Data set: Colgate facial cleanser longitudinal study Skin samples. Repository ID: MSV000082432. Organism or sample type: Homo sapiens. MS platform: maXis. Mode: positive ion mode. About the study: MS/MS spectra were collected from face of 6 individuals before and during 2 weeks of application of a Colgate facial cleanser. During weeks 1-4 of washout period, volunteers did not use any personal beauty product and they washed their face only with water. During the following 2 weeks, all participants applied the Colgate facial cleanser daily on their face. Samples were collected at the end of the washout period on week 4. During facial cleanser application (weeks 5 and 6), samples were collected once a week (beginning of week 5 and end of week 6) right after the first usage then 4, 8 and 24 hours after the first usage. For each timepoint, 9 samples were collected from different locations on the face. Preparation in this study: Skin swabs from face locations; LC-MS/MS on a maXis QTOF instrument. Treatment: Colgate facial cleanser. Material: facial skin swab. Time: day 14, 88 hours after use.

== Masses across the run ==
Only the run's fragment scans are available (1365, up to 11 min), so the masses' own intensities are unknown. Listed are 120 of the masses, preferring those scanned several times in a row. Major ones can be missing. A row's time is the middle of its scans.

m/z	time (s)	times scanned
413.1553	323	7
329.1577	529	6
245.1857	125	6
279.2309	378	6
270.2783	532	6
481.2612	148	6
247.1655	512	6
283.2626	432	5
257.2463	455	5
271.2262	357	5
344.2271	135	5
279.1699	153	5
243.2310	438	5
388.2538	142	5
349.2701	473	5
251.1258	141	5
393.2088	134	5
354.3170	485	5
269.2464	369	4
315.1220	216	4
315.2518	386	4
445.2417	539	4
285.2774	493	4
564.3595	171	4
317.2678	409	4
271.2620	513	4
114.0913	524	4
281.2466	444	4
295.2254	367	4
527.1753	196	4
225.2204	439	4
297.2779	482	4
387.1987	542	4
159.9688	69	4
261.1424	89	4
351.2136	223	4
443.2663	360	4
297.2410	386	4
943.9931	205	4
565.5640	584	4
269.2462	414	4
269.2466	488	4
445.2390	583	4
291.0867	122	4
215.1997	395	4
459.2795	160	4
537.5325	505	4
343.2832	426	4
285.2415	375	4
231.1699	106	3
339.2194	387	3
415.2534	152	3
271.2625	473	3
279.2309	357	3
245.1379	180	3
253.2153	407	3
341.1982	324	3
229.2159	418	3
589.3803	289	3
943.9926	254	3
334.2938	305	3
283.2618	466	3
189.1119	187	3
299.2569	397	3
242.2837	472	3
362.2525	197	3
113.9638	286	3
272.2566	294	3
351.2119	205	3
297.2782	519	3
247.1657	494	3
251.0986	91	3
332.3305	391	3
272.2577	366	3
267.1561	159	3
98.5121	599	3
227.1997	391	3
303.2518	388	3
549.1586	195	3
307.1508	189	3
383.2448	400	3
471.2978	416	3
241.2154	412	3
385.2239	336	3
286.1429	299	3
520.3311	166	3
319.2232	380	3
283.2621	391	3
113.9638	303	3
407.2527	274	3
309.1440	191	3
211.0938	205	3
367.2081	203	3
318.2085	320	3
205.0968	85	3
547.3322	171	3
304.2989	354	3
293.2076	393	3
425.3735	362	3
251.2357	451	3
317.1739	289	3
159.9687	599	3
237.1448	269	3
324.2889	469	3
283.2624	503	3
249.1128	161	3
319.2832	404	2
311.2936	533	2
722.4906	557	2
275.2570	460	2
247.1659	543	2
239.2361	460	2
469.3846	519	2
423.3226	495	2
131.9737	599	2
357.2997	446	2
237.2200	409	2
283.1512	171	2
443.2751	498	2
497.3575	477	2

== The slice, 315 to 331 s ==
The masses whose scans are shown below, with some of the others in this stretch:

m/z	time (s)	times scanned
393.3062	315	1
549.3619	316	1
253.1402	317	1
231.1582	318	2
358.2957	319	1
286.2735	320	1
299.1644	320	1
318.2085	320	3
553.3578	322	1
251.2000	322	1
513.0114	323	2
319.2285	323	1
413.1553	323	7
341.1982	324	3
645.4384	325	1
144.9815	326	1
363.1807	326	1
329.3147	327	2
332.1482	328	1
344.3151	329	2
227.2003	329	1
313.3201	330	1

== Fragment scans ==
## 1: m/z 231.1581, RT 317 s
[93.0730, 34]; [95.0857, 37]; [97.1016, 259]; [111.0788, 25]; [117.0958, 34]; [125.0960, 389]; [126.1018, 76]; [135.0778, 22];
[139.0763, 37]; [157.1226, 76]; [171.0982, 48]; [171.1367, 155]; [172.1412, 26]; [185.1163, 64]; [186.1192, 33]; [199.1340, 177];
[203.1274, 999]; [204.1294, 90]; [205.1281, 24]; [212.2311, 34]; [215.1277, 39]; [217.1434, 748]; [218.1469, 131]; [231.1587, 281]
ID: Assigned ions: 217.1434 C11H21O4+, 203.1274 C10H19O4+, 125.0960 C8H13O+, 97.1016 C7H13+. [M+H]+ of C12H22O4; best candidate, uncertain: 9-O-ethyl 1-O-methyl nonanedioate, CCOC(=O)CCCCCCCC(=O)OC. Likely class: Fatty Acyls.
Chance of each structure for C12H22O4 [M+H]+:
9-O-ethyl 1-O-methyl nonanedioate, CCOC(=O)CCCCCCCC(=O)OC 63%
something else 37%

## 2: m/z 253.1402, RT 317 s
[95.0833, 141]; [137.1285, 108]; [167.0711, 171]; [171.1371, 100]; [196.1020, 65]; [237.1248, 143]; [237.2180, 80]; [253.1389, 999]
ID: Comes out with scan 1, and the two masses fit one molecule, C12H22O4, as [M+H]+ there and [M+Na]+ here. That would make the ion C12H22NaO4+.

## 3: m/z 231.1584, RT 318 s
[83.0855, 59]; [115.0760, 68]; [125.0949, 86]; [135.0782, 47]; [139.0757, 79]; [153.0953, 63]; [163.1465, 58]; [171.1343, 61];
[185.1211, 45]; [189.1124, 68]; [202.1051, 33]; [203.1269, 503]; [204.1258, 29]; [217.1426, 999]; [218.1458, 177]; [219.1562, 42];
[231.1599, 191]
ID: Assigned ions: 217.1426 C11H21O4+, 203.1269 C10H19O4+, 125.0949 C8H13O+. [M+H]+ of C12H22O4; best candidate, uncertain: 9-O-ethyl 1-O-methyl nonanedioate, CCOC(=O)CCCCCCCC(=O)OC.
Chance of each structure for C12H22O4 [M+H]+:
9-O-ethyl 1-O-methyl nonanedioate, CCOC(=O)CCCCCCCC(=O)OC 61%
something else 39%

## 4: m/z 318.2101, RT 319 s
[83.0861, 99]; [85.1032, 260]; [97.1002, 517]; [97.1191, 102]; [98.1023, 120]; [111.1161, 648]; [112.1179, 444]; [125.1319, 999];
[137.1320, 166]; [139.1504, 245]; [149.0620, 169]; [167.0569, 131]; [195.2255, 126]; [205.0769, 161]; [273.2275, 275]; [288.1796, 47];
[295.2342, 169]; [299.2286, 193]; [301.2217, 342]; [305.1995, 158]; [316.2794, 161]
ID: Ion formula probably C16H32NO3S+. A better scan would help confirm this.

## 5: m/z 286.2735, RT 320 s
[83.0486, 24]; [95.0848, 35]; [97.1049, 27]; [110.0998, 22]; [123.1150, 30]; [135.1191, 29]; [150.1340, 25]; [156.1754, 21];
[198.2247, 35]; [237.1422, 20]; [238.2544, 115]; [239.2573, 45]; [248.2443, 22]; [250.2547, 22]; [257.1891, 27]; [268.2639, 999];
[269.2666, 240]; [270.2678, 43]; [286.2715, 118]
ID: Ion C17H36NO2+, likely [M+H]+ of C17H35NO2; structure open. A better scan would help confirm this.

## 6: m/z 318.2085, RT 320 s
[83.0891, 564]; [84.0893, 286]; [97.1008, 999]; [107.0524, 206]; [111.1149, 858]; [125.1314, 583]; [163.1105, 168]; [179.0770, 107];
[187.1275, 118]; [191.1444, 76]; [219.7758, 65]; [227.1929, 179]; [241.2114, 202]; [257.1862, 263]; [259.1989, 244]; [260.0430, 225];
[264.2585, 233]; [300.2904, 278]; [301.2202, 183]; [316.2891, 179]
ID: Peaks explained: 125.1314 C9H17+, 97.1008 C7H13+. Ion formula probably C16H32NO3S+.

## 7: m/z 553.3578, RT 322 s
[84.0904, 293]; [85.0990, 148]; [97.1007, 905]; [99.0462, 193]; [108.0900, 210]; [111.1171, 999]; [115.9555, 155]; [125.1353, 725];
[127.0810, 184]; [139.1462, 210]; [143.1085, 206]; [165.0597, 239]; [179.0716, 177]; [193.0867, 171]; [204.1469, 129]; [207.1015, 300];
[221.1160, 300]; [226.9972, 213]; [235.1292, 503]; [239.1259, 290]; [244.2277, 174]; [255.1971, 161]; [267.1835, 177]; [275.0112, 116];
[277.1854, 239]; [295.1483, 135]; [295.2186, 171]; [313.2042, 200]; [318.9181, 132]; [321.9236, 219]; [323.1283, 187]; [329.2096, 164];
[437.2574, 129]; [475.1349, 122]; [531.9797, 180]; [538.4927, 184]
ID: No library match. Formula: undetermined. Small ions: 111.1171 C8H15+, 97.1007 C7H13+.

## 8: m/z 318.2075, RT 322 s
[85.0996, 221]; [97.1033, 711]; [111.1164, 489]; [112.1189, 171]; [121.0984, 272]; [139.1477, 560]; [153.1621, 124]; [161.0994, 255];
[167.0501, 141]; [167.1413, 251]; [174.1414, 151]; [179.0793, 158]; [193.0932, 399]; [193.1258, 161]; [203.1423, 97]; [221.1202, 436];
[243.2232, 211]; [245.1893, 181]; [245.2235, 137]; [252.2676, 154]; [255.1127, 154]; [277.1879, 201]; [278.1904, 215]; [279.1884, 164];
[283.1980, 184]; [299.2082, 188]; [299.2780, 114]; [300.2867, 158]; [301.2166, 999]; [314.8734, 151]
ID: Ion formula probably C16H32NO3S+. A better scan would help confirm this. Some main peaks are unassigned, so the spectrum may be mixed.

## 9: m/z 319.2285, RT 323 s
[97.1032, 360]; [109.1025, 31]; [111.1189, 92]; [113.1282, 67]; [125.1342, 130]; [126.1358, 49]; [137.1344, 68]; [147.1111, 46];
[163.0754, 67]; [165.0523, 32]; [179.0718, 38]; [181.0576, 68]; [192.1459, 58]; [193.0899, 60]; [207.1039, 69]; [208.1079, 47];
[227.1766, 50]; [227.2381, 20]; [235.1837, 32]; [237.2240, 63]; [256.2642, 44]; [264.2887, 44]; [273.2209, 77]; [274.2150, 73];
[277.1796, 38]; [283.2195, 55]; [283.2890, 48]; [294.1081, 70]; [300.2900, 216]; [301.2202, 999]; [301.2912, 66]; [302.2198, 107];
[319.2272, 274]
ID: Ion formula probably C20H31O3+. A better scan would help confirm this.

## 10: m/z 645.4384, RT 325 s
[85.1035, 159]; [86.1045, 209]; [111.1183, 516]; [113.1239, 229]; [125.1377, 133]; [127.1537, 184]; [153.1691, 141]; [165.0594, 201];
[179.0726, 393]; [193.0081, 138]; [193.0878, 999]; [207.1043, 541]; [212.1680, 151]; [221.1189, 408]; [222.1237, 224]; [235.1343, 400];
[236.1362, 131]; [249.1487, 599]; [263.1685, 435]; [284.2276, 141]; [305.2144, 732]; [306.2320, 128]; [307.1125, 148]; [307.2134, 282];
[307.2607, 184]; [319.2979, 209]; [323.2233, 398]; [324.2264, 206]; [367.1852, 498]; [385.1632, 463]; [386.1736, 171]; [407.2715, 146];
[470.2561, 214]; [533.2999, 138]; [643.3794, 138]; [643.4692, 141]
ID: Ion formula probably C32H69O8S2+. A better scan would help confirm this.

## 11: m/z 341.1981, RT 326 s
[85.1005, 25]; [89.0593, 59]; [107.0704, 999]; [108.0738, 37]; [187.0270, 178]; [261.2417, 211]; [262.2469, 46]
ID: Assigned product ions: 261.2417 C15H33O3+, 107.0704 C4H11O3+. [M+H]+ of C15H32O6S; a weak lead is 2-(2-undecoxyethoxy)ethyl hydrogen sulfate, CCCCCCCCCCCOCCOCCOS(=O)(=O)O or something close to it.

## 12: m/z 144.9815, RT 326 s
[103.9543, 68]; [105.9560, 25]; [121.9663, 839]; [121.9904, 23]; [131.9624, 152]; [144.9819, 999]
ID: Reads as inorganic or metal-containing ion.

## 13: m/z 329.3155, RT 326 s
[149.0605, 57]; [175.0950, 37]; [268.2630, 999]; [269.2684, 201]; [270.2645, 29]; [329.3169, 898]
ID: [M+H]+ of C19H40N2O2; probably N,N-dimethyl-3-(tetradecanoylamino)propan-1-amine oxide, CCCCCCCCCCCCCC(=O)NCCC[N+](C)(C)[O-] or a near isomer.

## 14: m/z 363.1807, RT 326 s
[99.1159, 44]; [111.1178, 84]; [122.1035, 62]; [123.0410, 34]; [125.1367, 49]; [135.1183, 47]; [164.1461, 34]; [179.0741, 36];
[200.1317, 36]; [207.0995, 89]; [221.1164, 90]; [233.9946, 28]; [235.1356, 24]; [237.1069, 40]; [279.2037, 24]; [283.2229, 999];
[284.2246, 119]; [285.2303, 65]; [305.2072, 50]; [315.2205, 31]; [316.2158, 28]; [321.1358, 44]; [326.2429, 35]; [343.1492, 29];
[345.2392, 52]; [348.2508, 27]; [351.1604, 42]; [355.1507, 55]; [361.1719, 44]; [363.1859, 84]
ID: Elutes with scan 11, and the two masses fit one molecule, C15H32O6S, as [M+H]+ there and [M+Na]+ here. That would make the ion C15H32NaO6S+.
Chance of each structure for C15H32O6S [M+Na]+:
2-(2-undecoxyethoxy)ethyl hydrogen sulfate, CCCCCCCCCCCOCCOCCOS(=O)(=O)O 18%
(3-dodecoxy-2-hydroxypropyl) hydrogen sulfate, CCCCCCCCCCCCOCC(O)COS(=O)(=O)O 9%
(2-dodecoxy-3-hydroxypropyl) hydrogen sulfate, CCCCCCCCCCCCOC(CO)COS(=O)(=O)O 3%
something else 70%

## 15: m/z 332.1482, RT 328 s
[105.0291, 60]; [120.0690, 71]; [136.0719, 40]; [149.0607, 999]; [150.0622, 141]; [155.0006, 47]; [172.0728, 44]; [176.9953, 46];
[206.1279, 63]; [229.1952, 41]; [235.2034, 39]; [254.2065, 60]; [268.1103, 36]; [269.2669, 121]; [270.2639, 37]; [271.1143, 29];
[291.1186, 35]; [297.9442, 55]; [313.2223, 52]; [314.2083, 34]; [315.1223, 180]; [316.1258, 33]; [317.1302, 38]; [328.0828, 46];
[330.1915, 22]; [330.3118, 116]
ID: Fragments: 315.1223 C18H19O5+, 149.0607 C9H9O2+. Ion formula probably C18H22NO5+.

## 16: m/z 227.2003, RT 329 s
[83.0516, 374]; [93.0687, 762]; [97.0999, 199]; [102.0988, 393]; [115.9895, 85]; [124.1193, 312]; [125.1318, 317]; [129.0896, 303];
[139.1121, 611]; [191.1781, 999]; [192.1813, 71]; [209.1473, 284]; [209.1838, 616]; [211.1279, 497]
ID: Peaks explained: 191.1781 C14H23+, 139.1121 C9H15O+, 125.1318 C9H17+, 93.0687 C7H9+. Ion C14H27O2+, likely [M+H]+ of C14H26O2; structure open.
Chance of each structure for C14H26O2 [M+H]+:
delta-Tetradecalactone, CCCCCCCCCC1CCCC(=O)O1 32%
gamma-Tetradecalactone, CCCCCCCCCCC1CCC(=O)O1 8%
5-(5-methylnonyl)oxolan-2-one, CCCCC(C)CCCCC1CCC(=O)O1 4%
something else 56%

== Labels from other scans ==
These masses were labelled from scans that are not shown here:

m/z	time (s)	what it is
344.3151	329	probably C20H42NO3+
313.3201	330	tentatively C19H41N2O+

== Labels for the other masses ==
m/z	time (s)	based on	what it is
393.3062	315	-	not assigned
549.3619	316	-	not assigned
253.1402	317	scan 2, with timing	probably [M+Na]+ of the molecule that gives 231.1582 (tentatively 9-O-ethyl 1-O-methyl nonanedioate)
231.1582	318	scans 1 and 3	tentatively 9-O-ethyl 1-O-methyl nonanedioate, C12H22O4 [M+H]+
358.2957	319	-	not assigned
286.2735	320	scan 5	probably C17H35NO2 [M+H]+
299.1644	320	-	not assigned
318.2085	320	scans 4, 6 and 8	tentatively C16H32NO3S+
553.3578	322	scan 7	not assigned
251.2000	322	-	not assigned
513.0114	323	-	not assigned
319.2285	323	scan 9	tentatively C20H31O3+
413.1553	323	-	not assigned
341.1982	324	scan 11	tentatively 2-(2-undecoxyethoxy)ethyl hydrogen sulfate or an isomer, C15H32O6S [M+H]+, usually a lab contaminant
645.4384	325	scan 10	tentatively C32H69O8S2+
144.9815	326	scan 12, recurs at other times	probably an inorganic or metal-containing ion (perhaps background, or a peak's tail)
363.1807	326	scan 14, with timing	probably [M+Na]+ of the molecule that gives 341.1982 (tentatively 2-(2-undecoxyethoxy)ethyl hydrogen sulfate or an isomer), usually a lab contaminant
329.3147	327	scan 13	likely N,N-dimethyl-3-(tetradecanoylamino)propan-1-amine oxide or an isomer, C19H40N2O2 [M+H]+, usually a lab contaminant
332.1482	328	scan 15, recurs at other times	tentatively C18H22NO5+ (perhaps background, or a peak's tail)
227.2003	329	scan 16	probably C14H26O2 [M+H]+

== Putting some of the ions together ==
- At 318 s, 2 masses probably come from one molecule, tentatively 9-O-ethyl 1-O-methyl nonanedioate (C12H22O4): 231.1582 [M+H]+ and 253.1402 [M+Na]+.
- At 324 s, 2 masses probably come from one molecule, tentatively 2-(2-undecoxyethoxy)ethyl hydrogen sulfate or an isomer (C15H32O6S), usually a lab contaminant: 341.1982 [M+H]+ and 363.1807 [M+Na]+.